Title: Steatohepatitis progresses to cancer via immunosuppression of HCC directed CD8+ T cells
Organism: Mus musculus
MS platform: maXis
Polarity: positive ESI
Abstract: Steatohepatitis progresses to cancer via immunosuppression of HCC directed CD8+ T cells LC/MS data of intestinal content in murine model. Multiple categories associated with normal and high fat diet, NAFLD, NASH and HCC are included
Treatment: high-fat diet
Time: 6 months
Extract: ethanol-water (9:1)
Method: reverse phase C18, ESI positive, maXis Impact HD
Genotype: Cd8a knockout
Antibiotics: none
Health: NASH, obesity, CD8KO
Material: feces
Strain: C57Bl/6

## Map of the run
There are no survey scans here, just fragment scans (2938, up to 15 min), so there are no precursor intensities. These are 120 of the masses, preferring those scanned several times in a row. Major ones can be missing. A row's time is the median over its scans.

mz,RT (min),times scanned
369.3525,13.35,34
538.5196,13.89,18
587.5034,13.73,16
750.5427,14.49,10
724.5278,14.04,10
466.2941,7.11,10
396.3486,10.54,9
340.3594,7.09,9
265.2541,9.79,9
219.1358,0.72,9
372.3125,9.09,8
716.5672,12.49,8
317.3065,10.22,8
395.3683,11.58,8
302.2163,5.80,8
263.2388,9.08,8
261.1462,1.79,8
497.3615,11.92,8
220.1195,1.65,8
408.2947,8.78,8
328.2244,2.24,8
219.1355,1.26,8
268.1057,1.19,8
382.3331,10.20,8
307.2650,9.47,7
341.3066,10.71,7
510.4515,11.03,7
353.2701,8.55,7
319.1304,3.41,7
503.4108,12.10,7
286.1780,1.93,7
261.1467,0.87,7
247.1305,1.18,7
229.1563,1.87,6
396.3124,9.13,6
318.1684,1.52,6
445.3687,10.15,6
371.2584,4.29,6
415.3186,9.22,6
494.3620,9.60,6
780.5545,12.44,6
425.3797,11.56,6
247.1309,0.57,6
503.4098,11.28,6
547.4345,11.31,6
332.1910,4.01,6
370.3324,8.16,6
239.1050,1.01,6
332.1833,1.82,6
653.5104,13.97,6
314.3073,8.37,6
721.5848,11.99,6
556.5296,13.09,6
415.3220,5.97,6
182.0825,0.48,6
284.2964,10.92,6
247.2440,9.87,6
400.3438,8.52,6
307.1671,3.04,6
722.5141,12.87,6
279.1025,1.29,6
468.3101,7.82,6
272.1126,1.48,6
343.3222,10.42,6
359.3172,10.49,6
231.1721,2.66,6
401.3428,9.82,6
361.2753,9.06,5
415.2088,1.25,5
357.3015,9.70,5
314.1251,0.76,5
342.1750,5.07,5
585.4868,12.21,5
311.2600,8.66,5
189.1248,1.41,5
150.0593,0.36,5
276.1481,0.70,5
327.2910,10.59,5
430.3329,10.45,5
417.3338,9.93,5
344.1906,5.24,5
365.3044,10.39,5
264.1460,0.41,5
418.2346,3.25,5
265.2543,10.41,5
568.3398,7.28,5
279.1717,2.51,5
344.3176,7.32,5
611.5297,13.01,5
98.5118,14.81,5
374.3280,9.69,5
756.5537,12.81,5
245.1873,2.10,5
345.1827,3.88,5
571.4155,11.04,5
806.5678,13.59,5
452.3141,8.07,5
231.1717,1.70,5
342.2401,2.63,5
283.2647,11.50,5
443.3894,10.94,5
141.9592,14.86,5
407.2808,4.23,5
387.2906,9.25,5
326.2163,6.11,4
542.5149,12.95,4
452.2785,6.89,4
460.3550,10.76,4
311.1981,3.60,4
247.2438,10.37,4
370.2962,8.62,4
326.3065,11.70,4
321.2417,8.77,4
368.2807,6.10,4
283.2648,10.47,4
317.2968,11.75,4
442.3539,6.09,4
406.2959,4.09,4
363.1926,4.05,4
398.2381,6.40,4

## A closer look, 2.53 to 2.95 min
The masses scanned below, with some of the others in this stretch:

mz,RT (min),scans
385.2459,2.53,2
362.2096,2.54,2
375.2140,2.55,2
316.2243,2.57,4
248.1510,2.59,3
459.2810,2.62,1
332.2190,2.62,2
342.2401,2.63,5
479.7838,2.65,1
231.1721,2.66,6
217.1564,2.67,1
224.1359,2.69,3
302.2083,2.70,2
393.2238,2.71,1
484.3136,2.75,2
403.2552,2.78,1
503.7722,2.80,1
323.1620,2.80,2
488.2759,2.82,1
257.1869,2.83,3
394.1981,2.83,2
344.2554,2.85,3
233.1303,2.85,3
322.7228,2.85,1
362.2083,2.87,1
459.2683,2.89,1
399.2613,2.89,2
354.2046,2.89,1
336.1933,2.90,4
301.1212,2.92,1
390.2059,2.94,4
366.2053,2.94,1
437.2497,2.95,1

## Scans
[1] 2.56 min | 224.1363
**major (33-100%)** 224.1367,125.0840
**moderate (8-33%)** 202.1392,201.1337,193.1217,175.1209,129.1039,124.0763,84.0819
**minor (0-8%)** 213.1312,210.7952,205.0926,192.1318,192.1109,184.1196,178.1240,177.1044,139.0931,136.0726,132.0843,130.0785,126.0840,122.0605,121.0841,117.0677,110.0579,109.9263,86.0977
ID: Mass differences fit CH4O to 192.1109. Small ions: 86.0977 C5H12N+, 84.0819 C5H10N+. Often a marker: 84.0819 (lysine or pipecolate immonium); isomers are possible.

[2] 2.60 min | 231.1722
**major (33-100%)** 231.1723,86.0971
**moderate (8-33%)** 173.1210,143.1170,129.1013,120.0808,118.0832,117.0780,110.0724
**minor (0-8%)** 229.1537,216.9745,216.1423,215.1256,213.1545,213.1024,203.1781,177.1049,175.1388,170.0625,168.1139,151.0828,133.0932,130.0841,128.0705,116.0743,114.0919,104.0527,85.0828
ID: Tentative composition C11H23N2O3+. A better scan would help confirm this.

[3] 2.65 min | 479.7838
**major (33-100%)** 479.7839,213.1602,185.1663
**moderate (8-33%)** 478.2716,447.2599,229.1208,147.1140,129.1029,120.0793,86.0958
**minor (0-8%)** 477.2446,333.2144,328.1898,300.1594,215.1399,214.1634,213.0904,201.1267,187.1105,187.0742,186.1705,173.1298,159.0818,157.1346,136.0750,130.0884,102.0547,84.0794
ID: Small ions: 157.1346 C8H17N2O+, 102.0547 C4H8NO2+, 86.0958 C5H12N+. Often a marker: 86.0958 (leucine or isoleucine immonium); isomers are possible.

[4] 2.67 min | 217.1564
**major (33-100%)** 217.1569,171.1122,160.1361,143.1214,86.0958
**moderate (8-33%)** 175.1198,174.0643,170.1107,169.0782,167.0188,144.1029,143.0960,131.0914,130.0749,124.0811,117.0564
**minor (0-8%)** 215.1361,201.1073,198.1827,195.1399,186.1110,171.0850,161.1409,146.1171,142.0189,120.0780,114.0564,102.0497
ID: Small ions: 144.1029 C7H14NO2+, 114.0564 C5H8NO2+.

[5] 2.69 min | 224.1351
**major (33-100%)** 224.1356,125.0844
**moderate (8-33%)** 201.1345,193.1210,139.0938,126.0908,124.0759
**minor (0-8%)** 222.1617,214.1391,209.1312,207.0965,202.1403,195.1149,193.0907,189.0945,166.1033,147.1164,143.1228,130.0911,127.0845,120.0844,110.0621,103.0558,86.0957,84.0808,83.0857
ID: Small ions: 86.0957 C5H12N+, 84.0808 C5H10N+. Often a marker: 84.0808 (lysine or pipecolate immonium); isomers are possible.

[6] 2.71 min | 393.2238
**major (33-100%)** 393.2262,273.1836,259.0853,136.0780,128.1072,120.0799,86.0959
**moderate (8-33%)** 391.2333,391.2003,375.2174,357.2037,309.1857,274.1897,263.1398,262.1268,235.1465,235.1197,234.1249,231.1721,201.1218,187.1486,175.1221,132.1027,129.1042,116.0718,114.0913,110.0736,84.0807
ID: Mass differences fit C6H10O5 to 231.1721. Small ions: 132.1027 C6H14NO2+, 116.0718 C5H10NO2+, 86.0959 C5H12N+, 84.0807 C5H10N+. Often a marker: 86.0959 (leucine or isoleucine immonium), 84.0807 (lysine or pipecolate immonium); isomers are possible.

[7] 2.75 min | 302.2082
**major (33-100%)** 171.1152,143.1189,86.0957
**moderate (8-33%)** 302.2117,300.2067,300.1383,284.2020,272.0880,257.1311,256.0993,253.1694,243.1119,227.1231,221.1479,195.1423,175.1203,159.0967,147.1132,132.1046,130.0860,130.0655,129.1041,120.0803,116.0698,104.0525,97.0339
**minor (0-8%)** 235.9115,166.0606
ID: Ion C14H28N3O4+, likely [M+H]+ of C14H27N3O4; structure open. (p = 0.72).
Chance of each structure for C14H27N3O4 [M+H]+:
Gly-Ile-Ile, CCC(C)C(NC(=O)C(NC(=O)CN)C(C)CC)C(=O)O (0.09)
Gly-Leu-Ile, CCC(C)C(NC(=O)C(CC(C)C)NC(=O)CN)C(=O)O (0.07)
Gly-Ile-Leu, CCC(C)C(NC(=O)CN)C(=O)NC(CC(C)C)C(=O)O (0.07)
Gly-Leu-Leu, CC(C)CC(NC(=O)C(CC(C)C)NC(=O)CN)C(=O)O (0.07)
CC(C)CC(N)C(=O)NCC(=O)NC(CC(C)C)C(=O)O (0.04)
other (0.66)
Assigned peaks:
86.0957 C5H12N+
116.0698 C5H10NO2+ (loss of C9H18N2O2)
120.0803 C8H10N+
130.0655 C9H8N+
130.0860 C6H12NO2+ (loss of C8H16N2O2)
143.1189 C7H15N2O+ (loss of C7H13NO3)
147.1132 C6H15N2O2+ (loss of C8H13NO2)
166.0606 C7H8N3O2+

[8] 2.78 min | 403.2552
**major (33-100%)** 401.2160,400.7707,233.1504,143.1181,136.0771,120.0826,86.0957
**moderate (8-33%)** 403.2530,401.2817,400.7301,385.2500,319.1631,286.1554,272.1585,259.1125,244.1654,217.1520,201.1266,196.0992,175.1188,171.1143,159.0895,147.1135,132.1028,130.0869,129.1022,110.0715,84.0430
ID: Ion C18H35N4O6+, likely [M+H]+ of C18H34N4O6; structure open. A better scan would help confirm this. (p = 0.90).
Assigned peaks:
86.0957 C5H12N+
110.0715 C5H8N3+
129.1022 C6H13N2O+
130.0869 C6H12NO2+
132.1028 C6H14NO2+
136.0771 C8H10NO+
143.1181 C7H15N2O+
147.1135 C6H15N2O2+
171.1143 C8H15N2O2+
175.1188 C6H15N4O2+
196.0992 C13H12N2+•
233.1504 C10H21N2O4+ (loss of C8H14N2O2)
244.1654 C11H22N3O3+ (loss of C7H13NO3)
286.1554 C16H20N3O2+
319.1631 C12H23N4O6+ (loss of C6H12)
403.2530 C18H35N4O6+ (precursor)

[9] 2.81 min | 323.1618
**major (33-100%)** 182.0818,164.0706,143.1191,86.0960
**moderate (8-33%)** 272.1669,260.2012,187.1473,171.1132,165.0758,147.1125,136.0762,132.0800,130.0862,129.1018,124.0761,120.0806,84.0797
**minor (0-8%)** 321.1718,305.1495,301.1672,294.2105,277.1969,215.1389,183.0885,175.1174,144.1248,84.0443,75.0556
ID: Tentative composition C16H23N2O5+. A better scan would help confirm this. (p = 0.86).
Assigned peaks:
75.0556 C2H7N2O+
84.0443 C4H6NO+
86.0960 C5H12N+
120.0806 C8H10N+
124.0761 C7H10NO+ (loss of C9H13NO4)
129.1018 C6H13N2O+ (loss of C10H10O4)
130.0862 C6H12NO2+ (loss of C10H11NO3)
132.0800 C9H10N+ (loss of C7H13NO5)
136.0762 C8H10NO+ (loss of C8H13NO4)
143.1191 C7H15N2O+ (loss of C9H8O4)
147.1125 C6H15N2O2+ (loss of C10H8O3)
164.0706 C9H10NO2+ (loss of C7H13NO3)
171.1132 C8H15N2O2+ (loss of C8H8O3)
182.0818 C9H12NO3+ (loss of C7H11NO2)
187.1473 C14H19+ (loss of C2H4N2O5)
215.1389 C10H19N2O3+ (loss of C6H4O2)
305.1495 C16H21N2O4+ (loss of H2O)

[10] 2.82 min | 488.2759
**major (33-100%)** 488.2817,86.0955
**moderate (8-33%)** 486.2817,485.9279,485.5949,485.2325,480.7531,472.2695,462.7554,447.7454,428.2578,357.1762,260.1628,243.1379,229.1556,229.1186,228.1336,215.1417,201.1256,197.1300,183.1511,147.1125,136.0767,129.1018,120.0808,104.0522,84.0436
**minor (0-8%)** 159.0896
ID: Small ions: 147.1125 C6H15N2O2+, 136.0767 C8H10NO+, 120.0808 C8H10N+, 86.0955 C5H12N+. Often a marker: 136.0767 (tyrosine immonium), 120.0808 (phenylalanine immonium), 86.0955 (leucine or isoleucine immonium); isomers are possible.

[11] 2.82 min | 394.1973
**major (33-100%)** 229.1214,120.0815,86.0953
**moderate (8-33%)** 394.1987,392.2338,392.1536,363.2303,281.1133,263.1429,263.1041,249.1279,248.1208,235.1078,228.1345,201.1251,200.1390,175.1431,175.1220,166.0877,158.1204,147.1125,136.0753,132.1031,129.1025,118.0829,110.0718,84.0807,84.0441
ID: Ion C19H28N3O6+, likely [M+H]+ of C19H27N3O6; structure open. (p = 0.80).
Chance of each structure for C19H27N3O6 [M+H]+:
Leu-Asp-Phe, CC(C)CC(N)C(=O)NC(CC(=O)O)C(=O)NC(Cc1ccccc1)C(=O)O (0.15)
Asp-Leu-Phe, CC(C)CC(NC(=O)C(N)CC(=O)O)C(=O)NC(Cc1ccccc1)C(=O)O (0.09)
Phe-Asp-Leu, CC(C)CC(NC(=O)C(CC(=O)O)NC(=O)C(N)Cc1ccccc1)C(=O)O (0.07)
Leu-Phe-Asp, CC(C)CC(N)C(=O)NC(Cc1ccccc1)C(=O)NC(CC(=O)O)C(=O)O (0.06)
Ile-Asp-Phe, CCC(C)C(N)C(=O)NC(CC(=O)O)C(=O)NC(Cc1ccccc1)C(=O)O (0.05)
other (0.58)
Assigned peaks:
84.0441 C4H6NO+
84.0807 C5H10N+
110.0718 C5H8N3+
120.0815 C8H10N+
129.1025 C6H13N2O+
132.1031 C6H14NO2+
136.0753 C8H10NO+
147.1125 C6H15N2O2+
166.0877 C9H12NO2+
200.1390 C9H18N3O2+ (loss of C10H10O4)
201.1251 C9H17N2O3+ (loss of C10H11NO3)
228.1345 C10H18N3O3+ (loss of C9H10O3)
235.1078 C12H15N2O3+ (loss of C7H13NO3)
248.1208 C18H16O+•
249.1279 C18H17O+
263.1041 C13H15N2O4+ (loss of C6H13NO2)
263.1429 C17H17N3+•
281.1133 C13H17N2O5+ (loss of C6H11NO)
394.1987 C19H28N3O6+ (precursor)

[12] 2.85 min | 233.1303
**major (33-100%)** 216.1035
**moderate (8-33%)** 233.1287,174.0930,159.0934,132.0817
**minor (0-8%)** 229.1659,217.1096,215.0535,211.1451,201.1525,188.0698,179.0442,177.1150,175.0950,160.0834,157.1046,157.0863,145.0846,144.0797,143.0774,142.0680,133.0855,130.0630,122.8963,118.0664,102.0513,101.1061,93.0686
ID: Ion C13H17N2O2+, likely [M+H]+ of C13H16N2O2; structure open. A better scan would help confirm this. (p = 0.91).
Assigned peaks:
118.0664 C8H8N+ (loss of C5H9NO2)
132.0817 C9H10N+ (loss of C4H7NO2)
174.0930 C11H12NO+ (loss of C2H5NO)
216.1035 C13H14NO2+ (loss of NH3)
233.1287 C13H17N2O2+ (precursor)

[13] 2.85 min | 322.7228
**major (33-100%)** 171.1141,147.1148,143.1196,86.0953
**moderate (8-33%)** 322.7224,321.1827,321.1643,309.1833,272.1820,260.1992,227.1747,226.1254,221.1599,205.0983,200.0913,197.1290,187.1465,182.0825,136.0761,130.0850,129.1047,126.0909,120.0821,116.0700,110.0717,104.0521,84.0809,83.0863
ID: Small ions: 120.0821 C8H10N+, 116.0700 C5H10NO2+, 84.0809 C5H10N+, 83.0863 C6H11+. Often a marker: 120.0821 (phenylalanine immonium), 84.0809 (lysine or pipecolate immonium); isomers are possible.

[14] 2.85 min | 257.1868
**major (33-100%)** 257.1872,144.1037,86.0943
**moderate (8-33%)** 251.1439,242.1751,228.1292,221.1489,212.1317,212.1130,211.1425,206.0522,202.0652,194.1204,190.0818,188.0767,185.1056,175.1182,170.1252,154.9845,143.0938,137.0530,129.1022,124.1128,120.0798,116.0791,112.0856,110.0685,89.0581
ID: Tentative composition C13H25N2O3+. A better scan would help confirm this. Much of the strong signal is not assigned to this ion.

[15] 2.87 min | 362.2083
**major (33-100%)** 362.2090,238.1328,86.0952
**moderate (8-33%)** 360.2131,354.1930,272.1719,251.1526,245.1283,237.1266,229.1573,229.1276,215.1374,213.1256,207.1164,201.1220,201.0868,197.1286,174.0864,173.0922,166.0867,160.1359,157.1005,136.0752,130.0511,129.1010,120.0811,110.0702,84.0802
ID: Ion C19H28N3O4+, likely [M+H]+ of C19H27N3O4; structure open. A better scan would help confirm this. (p = 0.90).
Assigned peaks:
84.0802 C5H10N+
120.0811 C8H10N+
130.0511 C5H8NO3+
136.0752 C8H10NO+
157.1005 C12H13+
166.0867 C9H12NO2+ (loss of C10H16N2O2)
173.0922 C7H13N2O3+ (loss of C12H15NO)
174.0864 C6H12N3O3+ (loss of C13H16O)
197.1286 C10H17N2O2+ (loss of C9H11NO2)
201.0868 C8H13N2O4+ (loss of C11H15N)
207.1164 C16H15+
213.1256 C13H15N3+•
229.1573 C14H19N3+•
237.1266 C17H17O+
238.1328 C12H18N2O3+•
245.1283 C14H17N2O2+ (loss of C5H11NO2)
251.1526 C14H21NO3+•
362.2090 C19H28N3O4+ (precursor)

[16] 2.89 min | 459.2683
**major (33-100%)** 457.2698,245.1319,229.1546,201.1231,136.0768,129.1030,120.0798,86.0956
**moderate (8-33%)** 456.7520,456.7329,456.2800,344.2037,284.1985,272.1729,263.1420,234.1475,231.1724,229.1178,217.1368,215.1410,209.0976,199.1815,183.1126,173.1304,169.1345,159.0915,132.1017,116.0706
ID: Small ions: 169.1345 C9H17N2O+, 159.0915 C10H11N2+, 136.0768 C8H10NO+, 116.0706 C5H10NO2+, 86.0956 C5H12N+. Often a marker: 136.0768 (tyrosine immonium), 86.0956 (leucine or isoleucine immonium); isomers are possible.

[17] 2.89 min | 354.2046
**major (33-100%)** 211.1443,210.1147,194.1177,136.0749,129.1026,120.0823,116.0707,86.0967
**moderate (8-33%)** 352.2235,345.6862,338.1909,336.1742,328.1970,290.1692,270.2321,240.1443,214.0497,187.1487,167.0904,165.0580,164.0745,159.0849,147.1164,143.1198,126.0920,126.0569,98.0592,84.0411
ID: Tentative composition C17H28N3O5+. A better scan would help confirm this. (p = 0.79).
Chance of each structure for C17H27N3O5 [M+H]+:
CC=C(NC(C)=O)C(=O)NC(C(=O)N1CCCC1C(=O)O)C(C)CC (in silico) (0.06)
CC=C(NC(C)=O)C(=O)NC(CC(C)C)C(=O)N1CCCC1C(=O)O (in silico) (0.04)
other (0.90)
Assigned peaks:
86.0967 C5H12N+
98.0592 C5H8NO+
116.0707 C5H10NO2+
126.0920 C7H12NO+
129.1026 C6H13N2O+
136.0749 C8H10NO+
147.1164 C11H15+
165.0580 C12H7N+•
187.1487 C14H19+ (loss of C3H9N3O5)
194.1177 C11H16NO2+ (loss of C6H12N2O3)
210.1147 C14H14N2+•
211.1443 C11H19N2O2+ (loss of C6H9NO3)

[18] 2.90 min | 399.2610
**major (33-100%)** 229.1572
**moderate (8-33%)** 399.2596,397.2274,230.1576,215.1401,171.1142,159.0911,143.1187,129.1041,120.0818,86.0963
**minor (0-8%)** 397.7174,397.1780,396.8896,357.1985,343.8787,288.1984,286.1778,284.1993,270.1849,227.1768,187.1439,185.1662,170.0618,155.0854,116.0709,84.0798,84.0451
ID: The ion is C19H35N4O5+. A better scan would help confirm this.

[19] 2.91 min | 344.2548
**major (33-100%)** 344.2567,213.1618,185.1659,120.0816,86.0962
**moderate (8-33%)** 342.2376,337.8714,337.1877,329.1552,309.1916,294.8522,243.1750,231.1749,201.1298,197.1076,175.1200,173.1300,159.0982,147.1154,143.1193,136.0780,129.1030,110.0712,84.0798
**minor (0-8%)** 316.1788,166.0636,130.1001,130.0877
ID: Ion C17H34N3O4+, likely [M+H]+ of C17H33N3O4; structure open. A better scan would help confirm this. (p = 0.75).
Chance of each structure for C17H33N3O4 [M+H]+:
Ile-Val-Ile, CCC(C)C(N)C(=O)NC(C(=O)NC(C(=O)O)C(C)CC)C(C)C (0.15)
Leu-Val-Ile, CCC(C)C(NC(=O)C(NC(=O)C(N)CC(C)C)C(C)C)C(=O)O (0.06)
Leu-Val-Leu, CC(C)CC(N)C(=O)NC(C(=O)NC(CC(C)C)C(=O)O)C(C)C (0.04)
Val-Ile-Ile, CCC(C)C(NC(=O)C(NC(=O)C(N)C(C)C)C(C)CC)C(=O)O (0.04)
Ile-Val-Leu, CCC(C)C(N)C(=O)NC(C(=O)NC(CC(C)C)C(=O)O)C(C)C (0.04)
other (0.67)
Assigned peaks:
84.0798 C5H10N+
86.0962 C5H12N+
110.0712 C5H8N3+
120.0816 C8H10N+
129.1030 C6H13N2O+
130.0877 C6H12NO2+
143.1193 C7H15N2O+
173.1300 C8H17N2O2+ (loss of C9H17NO2)
185.1659 C10H21N2O+ (loss of C7H13NO3)
213.1618 C11H21N2O2+ (loss of C6H13NO2)
231.1749 C16H23O+
344.2567 C17H34N3O4+ (precursor)

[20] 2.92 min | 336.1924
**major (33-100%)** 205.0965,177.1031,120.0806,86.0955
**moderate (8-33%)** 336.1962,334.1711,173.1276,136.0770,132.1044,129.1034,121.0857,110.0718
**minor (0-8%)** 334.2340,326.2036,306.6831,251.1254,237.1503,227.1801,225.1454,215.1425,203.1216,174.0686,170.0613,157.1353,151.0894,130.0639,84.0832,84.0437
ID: Ion C17H26N3O4+, likely [M+H]+ of C17H25N3O4; structure open. (p = 0.95).
Chance of each structure for C17H25N3O4 [M+H]+:
Gly-Phe-Leu, CC(C)CC(NC(=O)C(Cc1ccccc1)NC(=O)CN)C(=O)O (0.19)
Gly-Phe-Ile, CCC(C)C(NC(=O)C(Cc1ccccc1)NC(=O)CN)C(=O)O (0.09)
other (0.72)
Assigned peaks:
84.0437 C4H6NO+
86.0955 C5H12N+
110.0718 C5H8N3+
120.0806 C8H10N+
129.1034 C6H13N2O+
136.0770 C8H10NO+
170.0613 C11H8NO+
173.1276 C8H17N2O2+ (loss of C9H9NO2)
177.1031 C10H13N2O+ (loss of C7H13NO3)
205.0965 C11H13N2O2+ (loss of C6H13NO2)
215.1425 C15H19O+ (loss of C2H7N3O3)
237.1503 C14H21O3+ (loss of C3H5N3O)
336.1962 C17H26N3O4+ (precursor)

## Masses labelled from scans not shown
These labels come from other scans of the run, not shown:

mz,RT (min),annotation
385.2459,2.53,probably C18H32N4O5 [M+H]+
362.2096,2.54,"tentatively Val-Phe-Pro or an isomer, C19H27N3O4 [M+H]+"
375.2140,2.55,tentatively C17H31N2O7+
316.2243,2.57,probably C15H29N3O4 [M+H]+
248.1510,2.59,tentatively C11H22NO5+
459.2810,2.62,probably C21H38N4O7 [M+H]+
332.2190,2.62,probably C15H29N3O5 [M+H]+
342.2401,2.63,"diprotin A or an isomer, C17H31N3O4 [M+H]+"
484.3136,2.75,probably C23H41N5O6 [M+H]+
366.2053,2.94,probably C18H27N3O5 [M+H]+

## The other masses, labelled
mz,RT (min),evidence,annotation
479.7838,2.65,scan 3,no label
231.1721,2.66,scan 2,tentatively C11H23N2O3+
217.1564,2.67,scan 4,no label
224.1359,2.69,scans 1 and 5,no label
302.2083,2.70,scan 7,probably C14H27N3O4 [M+H]+
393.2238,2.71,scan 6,no label
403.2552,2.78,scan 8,probably C18H34N4O6 [M+H]+
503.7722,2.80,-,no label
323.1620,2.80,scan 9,tentatively C16H23N2O5+
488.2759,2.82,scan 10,no label
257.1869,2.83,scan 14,tentatively C13H25N2O3+ (the spectrum may be mixed)
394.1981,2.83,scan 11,probably C19H27N3O6 [M+H]+
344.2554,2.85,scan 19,probably C17H33N3O4 [M+H]+
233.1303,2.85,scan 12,probably C13H16N2O2 [M+H]+
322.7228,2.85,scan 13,no label
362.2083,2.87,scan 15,probably C19H27N3O4 [M+H]+
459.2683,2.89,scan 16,no label
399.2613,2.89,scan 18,probably C19H35N4O5+
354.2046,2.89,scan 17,tentatively C17H28N3O5+
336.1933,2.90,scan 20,probably C17H25N3O4 [M+H]+
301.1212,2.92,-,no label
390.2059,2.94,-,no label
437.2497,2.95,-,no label